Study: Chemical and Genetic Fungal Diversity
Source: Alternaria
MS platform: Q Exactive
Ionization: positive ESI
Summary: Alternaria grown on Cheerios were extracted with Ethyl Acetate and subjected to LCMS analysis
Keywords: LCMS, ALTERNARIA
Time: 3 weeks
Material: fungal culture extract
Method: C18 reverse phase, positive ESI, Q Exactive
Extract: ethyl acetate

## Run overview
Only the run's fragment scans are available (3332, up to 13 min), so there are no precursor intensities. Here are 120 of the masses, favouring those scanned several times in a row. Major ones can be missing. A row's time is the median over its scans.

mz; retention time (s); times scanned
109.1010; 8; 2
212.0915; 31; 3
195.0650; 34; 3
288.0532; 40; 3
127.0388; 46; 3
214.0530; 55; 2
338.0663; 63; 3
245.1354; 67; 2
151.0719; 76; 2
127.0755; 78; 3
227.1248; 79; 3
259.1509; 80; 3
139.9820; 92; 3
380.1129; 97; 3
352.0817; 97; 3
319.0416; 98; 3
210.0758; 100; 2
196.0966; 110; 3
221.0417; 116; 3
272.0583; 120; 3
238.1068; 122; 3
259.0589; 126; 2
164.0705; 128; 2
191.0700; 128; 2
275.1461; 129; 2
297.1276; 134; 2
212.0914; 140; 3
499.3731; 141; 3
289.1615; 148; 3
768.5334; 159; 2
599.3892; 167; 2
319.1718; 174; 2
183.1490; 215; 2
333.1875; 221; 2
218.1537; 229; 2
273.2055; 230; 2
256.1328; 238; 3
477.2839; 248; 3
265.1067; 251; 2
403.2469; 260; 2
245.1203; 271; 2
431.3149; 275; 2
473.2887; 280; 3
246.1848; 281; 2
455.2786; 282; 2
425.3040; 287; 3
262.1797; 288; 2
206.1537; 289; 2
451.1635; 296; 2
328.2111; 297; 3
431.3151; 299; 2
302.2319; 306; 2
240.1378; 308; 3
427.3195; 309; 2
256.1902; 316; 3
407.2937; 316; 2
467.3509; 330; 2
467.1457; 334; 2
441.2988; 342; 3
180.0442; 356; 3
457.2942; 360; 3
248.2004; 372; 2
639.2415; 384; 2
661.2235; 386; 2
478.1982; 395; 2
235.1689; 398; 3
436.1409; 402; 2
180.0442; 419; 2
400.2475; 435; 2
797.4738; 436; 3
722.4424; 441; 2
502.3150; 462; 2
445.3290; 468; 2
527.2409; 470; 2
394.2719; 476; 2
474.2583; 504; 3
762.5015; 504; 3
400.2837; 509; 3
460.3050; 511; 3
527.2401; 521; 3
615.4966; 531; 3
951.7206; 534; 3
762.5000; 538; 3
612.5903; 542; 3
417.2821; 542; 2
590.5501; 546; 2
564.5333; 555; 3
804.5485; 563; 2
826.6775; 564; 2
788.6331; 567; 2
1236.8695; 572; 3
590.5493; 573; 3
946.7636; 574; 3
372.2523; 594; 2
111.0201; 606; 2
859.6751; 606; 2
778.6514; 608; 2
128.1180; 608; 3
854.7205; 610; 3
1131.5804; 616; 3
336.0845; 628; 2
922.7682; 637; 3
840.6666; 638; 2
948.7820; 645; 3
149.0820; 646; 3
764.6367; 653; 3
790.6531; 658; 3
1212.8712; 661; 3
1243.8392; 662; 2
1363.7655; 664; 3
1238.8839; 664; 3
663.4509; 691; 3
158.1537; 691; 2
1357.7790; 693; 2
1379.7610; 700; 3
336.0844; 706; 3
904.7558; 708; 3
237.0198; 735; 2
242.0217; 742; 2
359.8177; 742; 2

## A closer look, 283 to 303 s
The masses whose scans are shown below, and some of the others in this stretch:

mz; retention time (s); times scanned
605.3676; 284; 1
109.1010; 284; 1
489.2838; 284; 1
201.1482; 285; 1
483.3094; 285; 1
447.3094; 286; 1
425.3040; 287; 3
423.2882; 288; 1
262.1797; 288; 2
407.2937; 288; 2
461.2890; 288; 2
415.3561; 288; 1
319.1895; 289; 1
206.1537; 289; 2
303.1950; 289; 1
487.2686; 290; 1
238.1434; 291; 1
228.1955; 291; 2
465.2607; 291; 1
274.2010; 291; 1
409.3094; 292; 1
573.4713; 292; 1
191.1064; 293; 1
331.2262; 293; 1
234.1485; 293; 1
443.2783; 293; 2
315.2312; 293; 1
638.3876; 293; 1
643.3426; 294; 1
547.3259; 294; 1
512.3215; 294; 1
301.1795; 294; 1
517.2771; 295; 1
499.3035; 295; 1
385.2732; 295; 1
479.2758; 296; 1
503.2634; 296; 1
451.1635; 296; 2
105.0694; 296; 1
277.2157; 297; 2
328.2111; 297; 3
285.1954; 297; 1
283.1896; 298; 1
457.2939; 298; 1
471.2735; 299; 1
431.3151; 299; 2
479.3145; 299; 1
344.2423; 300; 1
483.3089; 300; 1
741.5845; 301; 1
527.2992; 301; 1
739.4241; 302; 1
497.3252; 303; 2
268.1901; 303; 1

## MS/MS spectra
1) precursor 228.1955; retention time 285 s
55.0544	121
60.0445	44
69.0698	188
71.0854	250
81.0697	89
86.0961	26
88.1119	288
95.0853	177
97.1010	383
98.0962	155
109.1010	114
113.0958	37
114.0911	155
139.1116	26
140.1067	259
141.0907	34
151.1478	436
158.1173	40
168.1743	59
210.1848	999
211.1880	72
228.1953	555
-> Likely formula C13H25NO2 ([M+H]+, ion C13H26NO2+). (p = 0.86).
Fragment ions: 55.0544 = C4H7+ | 60.0445 = C2H6NO+ | 69.0698 = C5H9+ | 71.0854 = C5H11+ | 81.0697 = C6H9+ | 88.1119 = C5H14N+ | 95.0853 = C7H11+ | 97.1010 = C7H13+ | 98.0962 = C6H12N+ | 109.1010 = C8H13+ | 114.0911 = C6H12NO+ | 140.1067 = C8H14NO+ | 151.1478 = C11H19+ | 158.1173 = C8H16NO2+ | 168.1743 = C11H22N+ | 210.1848 = C13H24NO+ | 228.1953 = C13H26NO2+ precursor

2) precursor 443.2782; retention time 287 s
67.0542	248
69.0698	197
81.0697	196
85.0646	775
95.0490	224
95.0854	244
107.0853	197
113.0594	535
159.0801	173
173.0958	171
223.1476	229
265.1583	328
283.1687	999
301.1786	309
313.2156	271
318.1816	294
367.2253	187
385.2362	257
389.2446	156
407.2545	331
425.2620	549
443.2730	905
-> Small ions: 113.0594 C6H9O2+, 107.0853 C8H11+, 95.0854 C7H11+, 95.0490 C6H7O+, 85.0646 C5H9O+, 81.0697 C6H9+, 69.0698 C5H9+, 67.0542 C5H7+.

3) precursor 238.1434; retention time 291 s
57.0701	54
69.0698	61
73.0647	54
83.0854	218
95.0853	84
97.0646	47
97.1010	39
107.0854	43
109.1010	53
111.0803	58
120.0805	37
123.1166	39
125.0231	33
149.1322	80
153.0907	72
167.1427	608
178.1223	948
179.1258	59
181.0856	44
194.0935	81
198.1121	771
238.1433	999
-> Tentative composition C13H20NO3+. (p = 0.78).
Fragment ions: 57.0701 = C4H9+ | 69.0698 = C5H9+ | 73.0647 = C4H9O+ | 83.0854 = C6H11+ | 95.0853 = C7H11+ | 97.0646 = C6H9O+ | 97.1010 = C7H13+ | 107.0854 = C8H11+ | 109.1010 = C8H13+ | 111.0803 = C7H11O+ | 123.1166 = C9H15+ | 149.1322 = C11H17+ | 153.0907 = C9H13O2+ | 167.1427 = C11H19O+ | 178.1223 = C11H16NO+ | 181.0856 = C10H13O3+ | 198.1121 = C10H16NO3+ | 238.1433 = C13H20NO3+ precursor

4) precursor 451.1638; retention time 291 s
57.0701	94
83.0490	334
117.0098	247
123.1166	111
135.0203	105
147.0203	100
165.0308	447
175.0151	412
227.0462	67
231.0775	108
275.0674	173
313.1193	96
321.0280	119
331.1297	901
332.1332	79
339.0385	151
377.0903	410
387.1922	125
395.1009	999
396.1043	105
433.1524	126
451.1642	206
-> Tentative composition C19H33O8P2+. (p = 0.61).
Fragment ions: 57.0701 = C4H9+ | 83.0490 = C5H7O+ | 123.1166 = C9H15+ | 135.0203 = C4H8O3P+ | 147.0203 = C5H8O3P+ | 165.0308 = C5H10O4P+ | 175.0151 = C6H8O4P+ | 227.0462 = C10H12O4P+ | 231.0775 = C10H16O4P+ | 313.1193 = C15H22O5P+ | 321.0280 = C11H15O7P2+ | 339.0385 = C11H17O8P2+ | 377.0903 = C15H23O7P2+ | 395.1009 = C15H25O8P2+ | 433.1524 = C19H31O7P2+ | 451.1642 = C19H33O8P2+ precursor

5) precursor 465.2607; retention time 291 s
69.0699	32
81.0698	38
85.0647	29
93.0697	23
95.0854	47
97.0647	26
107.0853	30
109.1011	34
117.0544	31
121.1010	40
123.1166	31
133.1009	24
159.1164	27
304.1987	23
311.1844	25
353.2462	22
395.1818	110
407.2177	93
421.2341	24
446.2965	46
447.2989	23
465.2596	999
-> Tentative composition C27H38NaO5+. This ion alone may not settle the call. (p = 0.90).
Fragment ions: 69.0699 = C5H9+ | 81.0698 = C6H9+ | 85.0647 = C5H9O+ | 93.0697 = C7H9+ | 95.0854 = C7H11+ | 97.0647 = C6H9O+ | 107.0853 = C8H11+ | 109.1011 = C8H13+ | 117.0544 = C5H9O3+ | 121.1010 = C9H13+ | 123.1166 = C9H15+ | 133.1009 = C10H13+ | 159.1164 = C12H15+ | 311.1844 = C17H27O5+ | 353.2462 = C24H33O2+ | 395.1818 = C22H28NaO5+ | 407.2177 = C24H32NaO4+ | 421.2341 = C25H34NaO4+ | 465.2596 = C27H38NaO5+ precursor

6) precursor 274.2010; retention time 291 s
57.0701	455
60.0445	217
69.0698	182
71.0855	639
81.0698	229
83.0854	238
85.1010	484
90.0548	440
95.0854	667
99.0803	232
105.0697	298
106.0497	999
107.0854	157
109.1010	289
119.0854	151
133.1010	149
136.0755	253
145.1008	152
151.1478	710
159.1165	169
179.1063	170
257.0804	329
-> Likely formula C14H27NO4 ([M+H]+, ion C14H28NO4+). (p = 0.98). Class: Carboxylic acids and derivatives.
Fragment ions: 57.0701 = C4H9+ | 60.0445 = C2H6NO+ | 69.0698 = C5H9+ | 71.0855 = C5H11+ | 81.0698 = C6H9+ | 83.0854 = C6H11+ | 85.1010 = C6H13+ | 90.0548 = C3H8NO2+ | 95.0854 = C7H11+ | 99.0803 = C6H11O+ | 105.0697 = C8H9+ | 106.0497 = C3H8NO3+ | 107.0854 = C8H11+ | 109.1010 = C8H13+ | 119.0854 = C9H11+ | 133.1010 = C10H13+ | 136.0755 = C8H10NO+ | 145.1008 = C11H13+ | 151.1478 = C11H19+ | 159.1165 = C12H15+ | 179.1063 = C11H15O2+

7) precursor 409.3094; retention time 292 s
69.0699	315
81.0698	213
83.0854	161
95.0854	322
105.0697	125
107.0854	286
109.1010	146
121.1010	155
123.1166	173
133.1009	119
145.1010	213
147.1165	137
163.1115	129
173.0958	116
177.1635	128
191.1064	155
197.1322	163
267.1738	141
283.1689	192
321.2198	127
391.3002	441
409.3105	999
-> Formula only (level 4): ion C28H41O2+; adduct uncertain.
Fragment ions: 69.0699 = C5H9+ | 81.0698 = C6H9+ | 83.0854 = C6H11+ | 95.0854 = C7H11+ | 105.0697 = C8H9+ | 107.0854 = C8H11+ | 109.1010 = C8H13+ | 121.1010 = C9H13+ | 123.1166 = C9H15+ | 133.1009 = C10H13+ | 145.1010 = C11H13+ | 147.1165 = C11H15+ | 163.1115 = C11H15O+ | 173.0958 = C12H13O+ | 177.1635 = C13H21+ | 191.1064 = C12H15O2+ | 197.1322 = C15H17+ | 267.1738 = C19H23O+ | 283.1689 = C19H23O2+ | 321.2198 = C23H29O+ | 391.3002 = C28H39O+ | 409.3105 = C28H41O2+ precursor

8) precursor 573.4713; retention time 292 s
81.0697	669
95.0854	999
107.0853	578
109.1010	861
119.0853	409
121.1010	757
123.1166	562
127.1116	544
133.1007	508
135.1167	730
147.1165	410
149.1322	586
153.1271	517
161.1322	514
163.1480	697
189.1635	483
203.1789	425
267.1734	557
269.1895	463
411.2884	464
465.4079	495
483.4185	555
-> Formula candidates: C33H65O7+, score 0.78. The first would be C33H64O7 as [M+H]+. Under C33H65O7+: peaks explained: 483.4185 C33H55O2+, 269.1895 C19H25O+, 267.1734 C19H23O+, 203.1789 C15H23+, 189.1635 C14H21+, 163.1480 C12H19+, 161.1322 C12H17+, 153.1271 C10H17O+, 149.1322 C11H17+, 147.1165 C11H15+, 135.1167 C10H15+, 133.1007 C10H13+, 127.1116 C8H15O+, 123.1166 C9H15+, 121.1010 C9H13+, 119.0853 C9H11+, 109.1010 C8H13+, 107.0853 C8H11+, 95.0854 C7H11+, 81.0697 C6H9+.

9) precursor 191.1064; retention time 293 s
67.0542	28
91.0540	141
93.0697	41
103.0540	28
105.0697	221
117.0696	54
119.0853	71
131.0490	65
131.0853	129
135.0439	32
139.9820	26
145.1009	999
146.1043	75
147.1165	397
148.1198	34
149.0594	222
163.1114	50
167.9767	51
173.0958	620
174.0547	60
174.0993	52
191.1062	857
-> Ion formula C12H15O2+; adduct and structure open. (p = 1.00). Class: Benzofurans.
Fragment ions: 91.0540 = C7H7+ | 93.0697 = C7H9+ | 105.0697 = C8H9+ | 117.0696 = C9H9+ | 119.0853 = C9H11+ | 131.0490 = C9H7O+ | 131.0853 = C10H11+ | 145.1009 = C11H13+ | 147.1165 = C11H15+ | 149.0594 = C9H9O2+ | 163.1114 = C11H15O+ | 173.0958 = C12H13O+ | 191.1062 = C12H15O2+ precursor

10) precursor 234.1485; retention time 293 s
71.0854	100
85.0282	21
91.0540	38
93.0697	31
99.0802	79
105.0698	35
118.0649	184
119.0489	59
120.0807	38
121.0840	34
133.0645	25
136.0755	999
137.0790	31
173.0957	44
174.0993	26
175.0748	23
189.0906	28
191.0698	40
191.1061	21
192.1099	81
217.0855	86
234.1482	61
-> Ion formula C14H20NO2+; adduct and structure open. (p = 1.00).
Fragment ions: 71.0854 = C5H11+ | 99.0802 = C6H11O+ | 118.0649 = C8H8N+ | 119.0489 = C8H7O+ | 136.0755 = C8H10NO+ | 173.0957 = C12H13O+ | 234.1482 = C14H20NO2+ precursor

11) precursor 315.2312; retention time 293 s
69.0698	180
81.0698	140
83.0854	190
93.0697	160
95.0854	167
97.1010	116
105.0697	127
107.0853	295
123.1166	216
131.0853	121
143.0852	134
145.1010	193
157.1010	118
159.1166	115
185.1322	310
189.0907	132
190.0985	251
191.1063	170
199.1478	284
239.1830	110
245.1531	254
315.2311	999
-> Ion formula C21H31O2+; adduct and structure open. (p = 1.00).
Fragment ions: 69.0698 = C5H9+ | 81.0698 = C6H9+ | 83.0854 = C6H11+ | 93.0697 = C7H9+ | 95.0854 = C7H11+ | 97.1010 = C7H13+ | 105.0697 = C8H9+ | 107.0853 = C8H11+ | 123.1166 = C9H15+ | 131.0853 = C10H11+ | 143.0852 = C11H11+ | 145.1010 = C11H13+ | 157.1010 = C12H13+ | 159.1166 = C12H15+ | 185.1322 = C14H17+ | 189.0907 = C12H13O2+ | 190.0985 = C12H14O2+• | 191.1063 = C12H15O2+ | 199.1478 = C15H19+ | 245.1531 = C16H21O2+ | 315.2311 = C21H31O2+ precursor

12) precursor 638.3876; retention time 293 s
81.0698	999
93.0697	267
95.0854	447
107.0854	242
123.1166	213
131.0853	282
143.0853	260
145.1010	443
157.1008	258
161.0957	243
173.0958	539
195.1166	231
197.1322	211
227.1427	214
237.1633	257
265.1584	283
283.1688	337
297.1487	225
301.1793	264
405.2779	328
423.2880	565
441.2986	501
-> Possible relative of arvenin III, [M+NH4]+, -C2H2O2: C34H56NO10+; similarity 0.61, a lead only. Small ions: 157.1008 C12H13+, 145.1010 C11H13+, 143.0853 C11H11+, 131.0853 C10H11+, 123.1166 C9H15+, 107.0854 C8H11+, 95.0854 C7H11+, 93.0697 C7H9+, 81.0698 C6H9+.

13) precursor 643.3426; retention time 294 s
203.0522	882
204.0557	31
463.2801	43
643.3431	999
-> Tentative composition C34H52NaO10+. This ion alone may not settle the call. (p = 0.62).
Fragment ions: 203.0522 = C6H12NaO6+ | 463.2801 = C28H40NaO4+ | 643.3431 = C34H52NaO10+ precursor

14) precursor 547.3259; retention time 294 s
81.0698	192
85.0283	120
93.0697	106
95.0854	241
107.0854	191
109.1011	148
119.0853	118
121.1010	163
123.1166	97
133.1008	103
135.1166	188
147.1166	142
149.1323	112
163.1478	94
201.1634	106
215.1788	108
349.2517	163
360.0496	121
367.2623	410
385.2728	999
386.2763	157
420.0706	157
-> Likely formula C31H46O8 ([M+H]+, ion C31H47O8+). (p = 0.85).
Fragment ions: 81.0698 = C6H9+ | 85.0283 = C4H5O2+ | 93.0697 = C7H9+ | 95.0854 = C7H11+ | 107.0854 = C8H11+ | 109.1011 = C8H13+ | 119.0853 = C9H11+ | 121.1010 = C9H13+ | 123.1166 = C9H15+ | 133.1008 = C10H13+ | 135.1166 = C10H15+ | 147.1166 = C11H15+ | 149.1323 = C11H17+ | 163.1478 = C12H19+ | 201.1634 = C15H21+ | 215.1788 = C16H23+ | 349.2517 = C25H33O+ | 367.2623 = C25H35O2+ | 385.2728 = C25H37O3+

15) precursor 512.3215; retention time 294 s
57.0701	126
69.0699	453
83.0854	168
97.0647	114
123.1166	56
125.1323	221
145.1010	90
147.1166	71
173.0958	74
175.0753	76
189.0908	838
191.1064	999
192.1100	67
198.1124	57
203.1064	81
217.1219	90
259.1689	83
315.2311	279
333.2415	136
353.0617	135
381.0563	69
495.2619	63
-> Likely formula C27H42O8 ([M+NH4]+, ion C27H46NO8+). (p = 0.73).
Fragment ions: 57.0701 = C4H9+ | 69.0699 = C5H9+ | 83.0854 = C6H11+ | 97.0647 = C6H9O+ | 123.1166 = C9H15+ | 125.1323 = C9H17+ | 145.1010 = C11H13+ | 147.1166 = C11H15+ | 173.0958 = C12H13O+ | 175.0753 = C11H11O2+ | 189.0908 = C12H13O2+ | 191.1064 = C12H15O2+ | 198.1124 = C10H16NO3+ | 203.1064 = C13H15O2+ | 217.1219 = C14H17O2+ | 259.1689 = C17H23O2+ | 315.2311 = C21H31O2+ | 333.2415 = C21H33O3+

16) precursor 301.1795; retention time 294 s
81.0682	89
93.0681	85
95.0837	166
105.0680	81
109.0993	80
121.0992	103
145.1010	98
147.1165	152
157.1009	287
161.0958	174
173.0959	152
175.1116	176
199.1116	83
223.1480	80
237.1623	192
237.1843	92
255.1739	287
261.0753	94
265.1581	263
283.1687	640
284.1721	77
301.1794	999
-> Ion formula C19H25O3+; adduct and structure open. (p = 0.99).
Fragment ions: 145.1010 = C11H13+ | 147.1165 = C11H15+ | 157.1009 = C12H13+ | 161.0958 = C11H13O+ | 173.0959 = C12H13O+ | 175.1116 = C12H15O+ | 199.1116 = C14H15O+ | 223.1480 = C17H19+ | 255.1739 = C18H23O+ | 265.1581 = C19H21O+ | 283.1687 = C19H23O2+ | 301.1794 = C19H25O3+ precursor

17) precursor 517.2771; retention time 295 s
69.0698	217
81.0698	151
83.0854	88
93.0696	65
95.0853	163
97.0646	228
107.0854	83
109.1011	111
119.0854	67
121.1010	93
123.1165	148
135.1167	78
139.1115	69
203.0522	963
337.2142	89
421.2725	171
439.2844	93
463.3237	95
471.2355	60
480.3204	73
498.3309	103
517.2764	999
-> Elutes with scan 15, and together they fit one molecule, C27H42O8, as [M+NH4]+ there and [M+Na]+ here. The ion is then C27H42NaO8+.
Fragment ions: 69.0698 = C5H9+ | 81.0698 = C6H9+ | 83.0854 = C6H11+ | 93.0696 = C7H9+ | 95.0853 = C7H11+ | 97.0646 = C6H9O+ | 107.0854 = C8H11+ | 109.1011 = C8H13+ | 119.0854 = C9H11+ | 121.1010 = C9H13+ | 123.1165 = C9H15+ | 135.1167 = C10H15+ | 139.1115 = C9H15O+ | 203.0522 = C6H12NaO6+ | 337.2142 = C21H30NaO2+ | 471.2355 = C25H36NaO7+ | 517.2764 = C27H42NaO8+ precursor

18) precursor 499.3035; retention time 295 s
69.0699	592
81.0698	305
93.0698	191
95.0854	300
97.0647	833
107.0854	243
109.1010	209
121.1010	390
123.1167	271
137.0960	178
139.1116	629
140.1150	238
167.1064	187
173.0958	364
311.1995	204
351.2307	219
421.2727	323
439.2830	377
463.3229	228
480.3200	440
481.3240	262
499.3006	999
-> Formula candidates: C30H43O6+, score 0.19. Mass differences fit C2H4O2 to 439.2830. Small ions: 139.1116 C9H15O+, 137.0960 C9H13O+, 123.1167 C9H15+, 121.1010 C9H13+, 109.1010 C8H13+, 107.0854 C8H11+, 97.0647 C6H9O+, 95.0854 C7H11+, 93.0698 C7H9+, 81.0698 C6H9+, 69.0699 C5H9+.

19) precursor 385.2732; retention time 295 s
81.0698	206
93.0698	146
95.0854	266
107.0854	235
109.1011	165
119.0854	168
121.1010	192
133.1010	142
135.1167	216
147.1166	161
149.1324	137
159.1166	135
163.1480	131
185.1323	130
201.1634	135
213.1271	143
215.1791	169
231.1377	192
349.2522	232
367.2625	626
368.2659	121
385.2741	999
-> Ion formula C25H37O3+; adduct and structure open. (p = 1.00).
Fragment ions: 81.0698 = C6H9+ | 93.0698 = C7H9+ | 95.0854 = C7H11+ | 107.0854 = C8H11+ | 109.1011 = C8H13+ | 119.0854 = C9H11+ | 121.1010 = C9H13+ | 133.1010 = C10H13+ | 135.1167 = C10H15+ | 147.1166 = C11H15+ | 149.1324 = C11H17+ | 159.1166 = C12H15+ | 163.1480 = C12H19+ | 185.1323 = C14H17+ | 201.1634 = C15H21+ | 213.1271 = C15H17O+ | 215.1791 = C16H23+ | 231.1377 = C15H19O2+ | 349.2522 = C25H33O+ | 367.2625 = C25H35O2+ | 385.2741 = C25H37O3+ precursor

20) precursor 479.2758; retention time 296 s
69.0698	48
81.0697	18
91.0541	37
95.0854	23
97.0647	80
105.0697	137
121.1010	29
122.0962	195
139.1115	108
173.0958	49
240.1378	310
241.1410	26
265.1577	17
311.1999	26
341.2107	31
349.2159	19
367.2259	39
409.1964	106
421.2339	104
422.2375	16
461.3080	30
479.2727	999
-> Small ions: 139.1115 C9H15O+, 122.0962 C8H12N+, 121.1010 C9H13+, 105.0697 C8H9+, 97.0647 C6H9O+, 95.0854 C7H11+, 91.0541 C7H7+, 81.0697 C6H9+, 69.0698 C5H9+.

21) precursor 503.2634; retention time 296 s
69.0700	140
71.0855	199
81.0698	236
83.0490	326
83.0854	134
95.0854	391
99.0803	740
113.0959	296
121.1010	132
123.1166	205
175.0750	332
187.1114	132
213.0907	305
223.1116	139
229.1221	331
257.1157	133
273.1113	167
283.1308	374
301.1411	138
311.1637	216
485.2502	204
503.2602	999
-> Tentative composition C28H39O8+. (p = 0.61).
Fragment ions: 69.0700 = C5H9+ | 71.0855 = C5H11+ | 81.0698 = C6H9+ | 83.0490 = C5H7O+ | 83.0854 = C6H11+ | 95.0854 = C7H11+ | 99.0803 = C6H11O+ | 113.0959 = C7H13O+ | 121.1010 = C9H13+ | 123.1166 = C9H15+ | 175.0750 = C11H11O2+ | 187.1114 = C13H15O+ | 213.0907 = C14H13O2+ | 223.1116 = C16H15O+ | 229.1221 = C15H17O2+ | 273.1113 = C16H17O4+ | 311.1637 = C20H23O3+ | 503.2602 = C28H39O8+ precursor

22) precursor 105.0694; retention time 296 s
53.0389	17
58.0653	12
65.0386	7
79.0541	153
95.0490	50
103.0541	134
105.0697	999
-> Ion formula C8H9+; adduct and structure open. May be an in-source fragment.

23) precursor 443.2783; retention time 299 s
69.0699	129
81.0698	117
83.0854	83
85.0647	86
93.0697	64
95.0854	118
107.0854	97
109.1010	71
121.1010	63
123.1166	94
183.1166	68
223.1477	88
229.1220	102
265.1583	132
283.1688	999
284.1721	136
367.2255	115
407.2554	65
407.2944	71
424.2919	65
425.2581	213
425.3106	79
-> Likely formula C27H38O5 ([M+H]+, ion C27H39O5+). A better scan would help confirm this. (p = 0.76).
Fragment ions: 69.0699 = C5H9+ | 81.0698 = C6H9+ | 83.0854 = C6H11+ | 85.0647 = C5H9O+ | 93.0697 = C7H9+ | 95.0854 = C7H11+ | 107.0854 = C8H11+ | 109.1010 = C8H13+ | 121.1010 = C9H13+ | 123.1166 = C9H15+ | 183.1166 = C14H15+ | 223.1477 = C17H19+ | 229.1220 = C15H17O2+ | 265.1583 = C19H21O+ | 283.1688 = C19H23O2+ | 367.2255 = C24H31O3+

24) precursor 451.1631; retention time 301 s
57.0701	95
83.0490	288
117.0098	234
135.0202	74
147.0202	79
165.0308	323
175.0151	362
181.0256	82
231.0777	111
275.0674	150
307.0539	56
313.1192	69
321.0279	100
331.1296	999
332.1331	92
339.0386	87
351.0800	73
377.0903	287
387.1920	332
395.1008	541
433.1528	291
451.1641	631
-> Tentative composition C19H33O8P2+. (p = 0.61).
Fragment ions: 57.0701 = C4H9+ | 83.0490 = C5H7O+ | 135.0202 = C4H8O3P+ | 147.0202 = C5H8O3P+ | 165.0308 = C5H10O4P+ | 175.0151 = C6H8O4P+ | 181.0256 = C5H10O5P+ | 231.0777 = C10H16O4P+ | 313.1192 = C15H22O5P+ | 321.0279 = C11H15O7P2+ | 339.0386 = C11H17O8P2+ | 377.0903 = C15H23O7P2+ | 395.1008 = C15H25O8P2+ | 433.1528 = C19H31O7P2+ | 451.1641 = C19H33O8P2+ precursor

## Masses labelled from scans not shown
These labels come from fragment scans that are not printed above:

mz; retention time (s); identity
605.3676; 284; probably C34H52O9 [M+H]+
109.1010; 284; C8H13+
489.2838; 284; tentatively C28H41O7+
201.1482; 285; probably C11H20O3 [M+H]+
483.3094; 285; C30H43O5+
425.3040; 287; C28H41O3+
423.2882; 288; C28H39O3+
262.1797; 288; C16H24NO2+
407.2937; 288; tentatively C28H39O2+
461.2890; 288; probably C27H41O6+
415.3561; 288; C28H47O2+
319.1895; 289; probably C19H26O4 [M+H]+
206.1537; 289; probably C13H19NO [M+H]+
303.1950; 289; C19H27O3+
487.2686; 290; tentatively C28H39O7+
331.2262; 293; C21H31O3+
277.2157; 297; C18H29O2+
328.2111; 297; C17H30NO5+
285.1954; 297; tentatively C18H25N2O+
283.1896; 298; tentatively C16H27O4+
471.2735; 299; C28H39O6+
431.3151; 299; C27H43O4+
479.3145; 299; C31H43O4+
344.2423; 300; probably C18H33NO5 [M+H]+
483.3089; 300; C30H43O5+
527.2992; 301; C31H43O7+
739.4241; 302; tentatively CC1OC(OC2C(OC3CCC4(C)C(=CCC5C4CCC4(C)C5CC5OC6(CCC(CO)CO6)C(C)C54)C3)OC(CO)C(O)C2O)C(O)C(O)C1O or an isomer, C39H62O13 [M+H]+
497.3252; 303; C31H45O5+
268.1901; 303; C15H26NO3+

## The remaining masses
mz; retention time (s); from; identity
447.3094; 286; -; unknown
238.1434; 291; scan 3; tentatively C13H20NO3+
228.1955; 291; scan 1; probably C13H25NO2 [M+H]+
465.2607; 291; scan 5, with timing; probably [M+Na]+ of the molecule that gives 443.2783 (C27H38O5)
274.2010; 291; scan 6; probably C14H27NO4 [M+H]+
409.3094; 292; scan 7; C28H41O2+
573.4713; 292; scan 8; unknown
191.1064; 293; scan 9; C12H15O2+
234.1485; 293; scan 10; C14H20NO2+
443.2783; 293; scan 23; probably C27H38O5 [M+H]+
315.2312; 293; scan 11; C21H31O2+
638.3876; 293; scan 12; unknown
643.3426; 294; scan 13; tentatively C34H52NaO10+
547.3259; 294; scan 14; probably C31H46O8 [M+H]+
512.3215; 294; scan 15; probably C27H42O8 [M+NH4]+
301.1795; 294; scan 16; C19H25O3+
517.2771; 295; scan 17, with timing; probably [M+Na]+ of the molecule that gives 512.3215 (C27H42O8)
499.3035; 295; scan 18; unknown
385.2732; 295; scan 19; C25H37O3+
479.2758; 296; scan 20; unknown
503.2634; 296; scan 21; tentatively C28H39O8+
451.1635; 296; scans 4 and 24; tentatively C19H33O8P2+
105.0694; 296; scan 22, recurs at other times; probably C8H9+ (perhaps background, or a peak's tail)
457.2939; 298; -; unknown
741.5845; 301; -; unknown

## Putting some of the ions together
- At 293 s, 2 masses probably come from one molecule, C27H38O5: 443.2783 [M+H]+ and 465.2607 [M+Na]+.
- At 294 s, 2 masses probably come from one molecule, C27H42O8: 512.3215 [M+NH4]+ and 517.2771 [M+Na]+.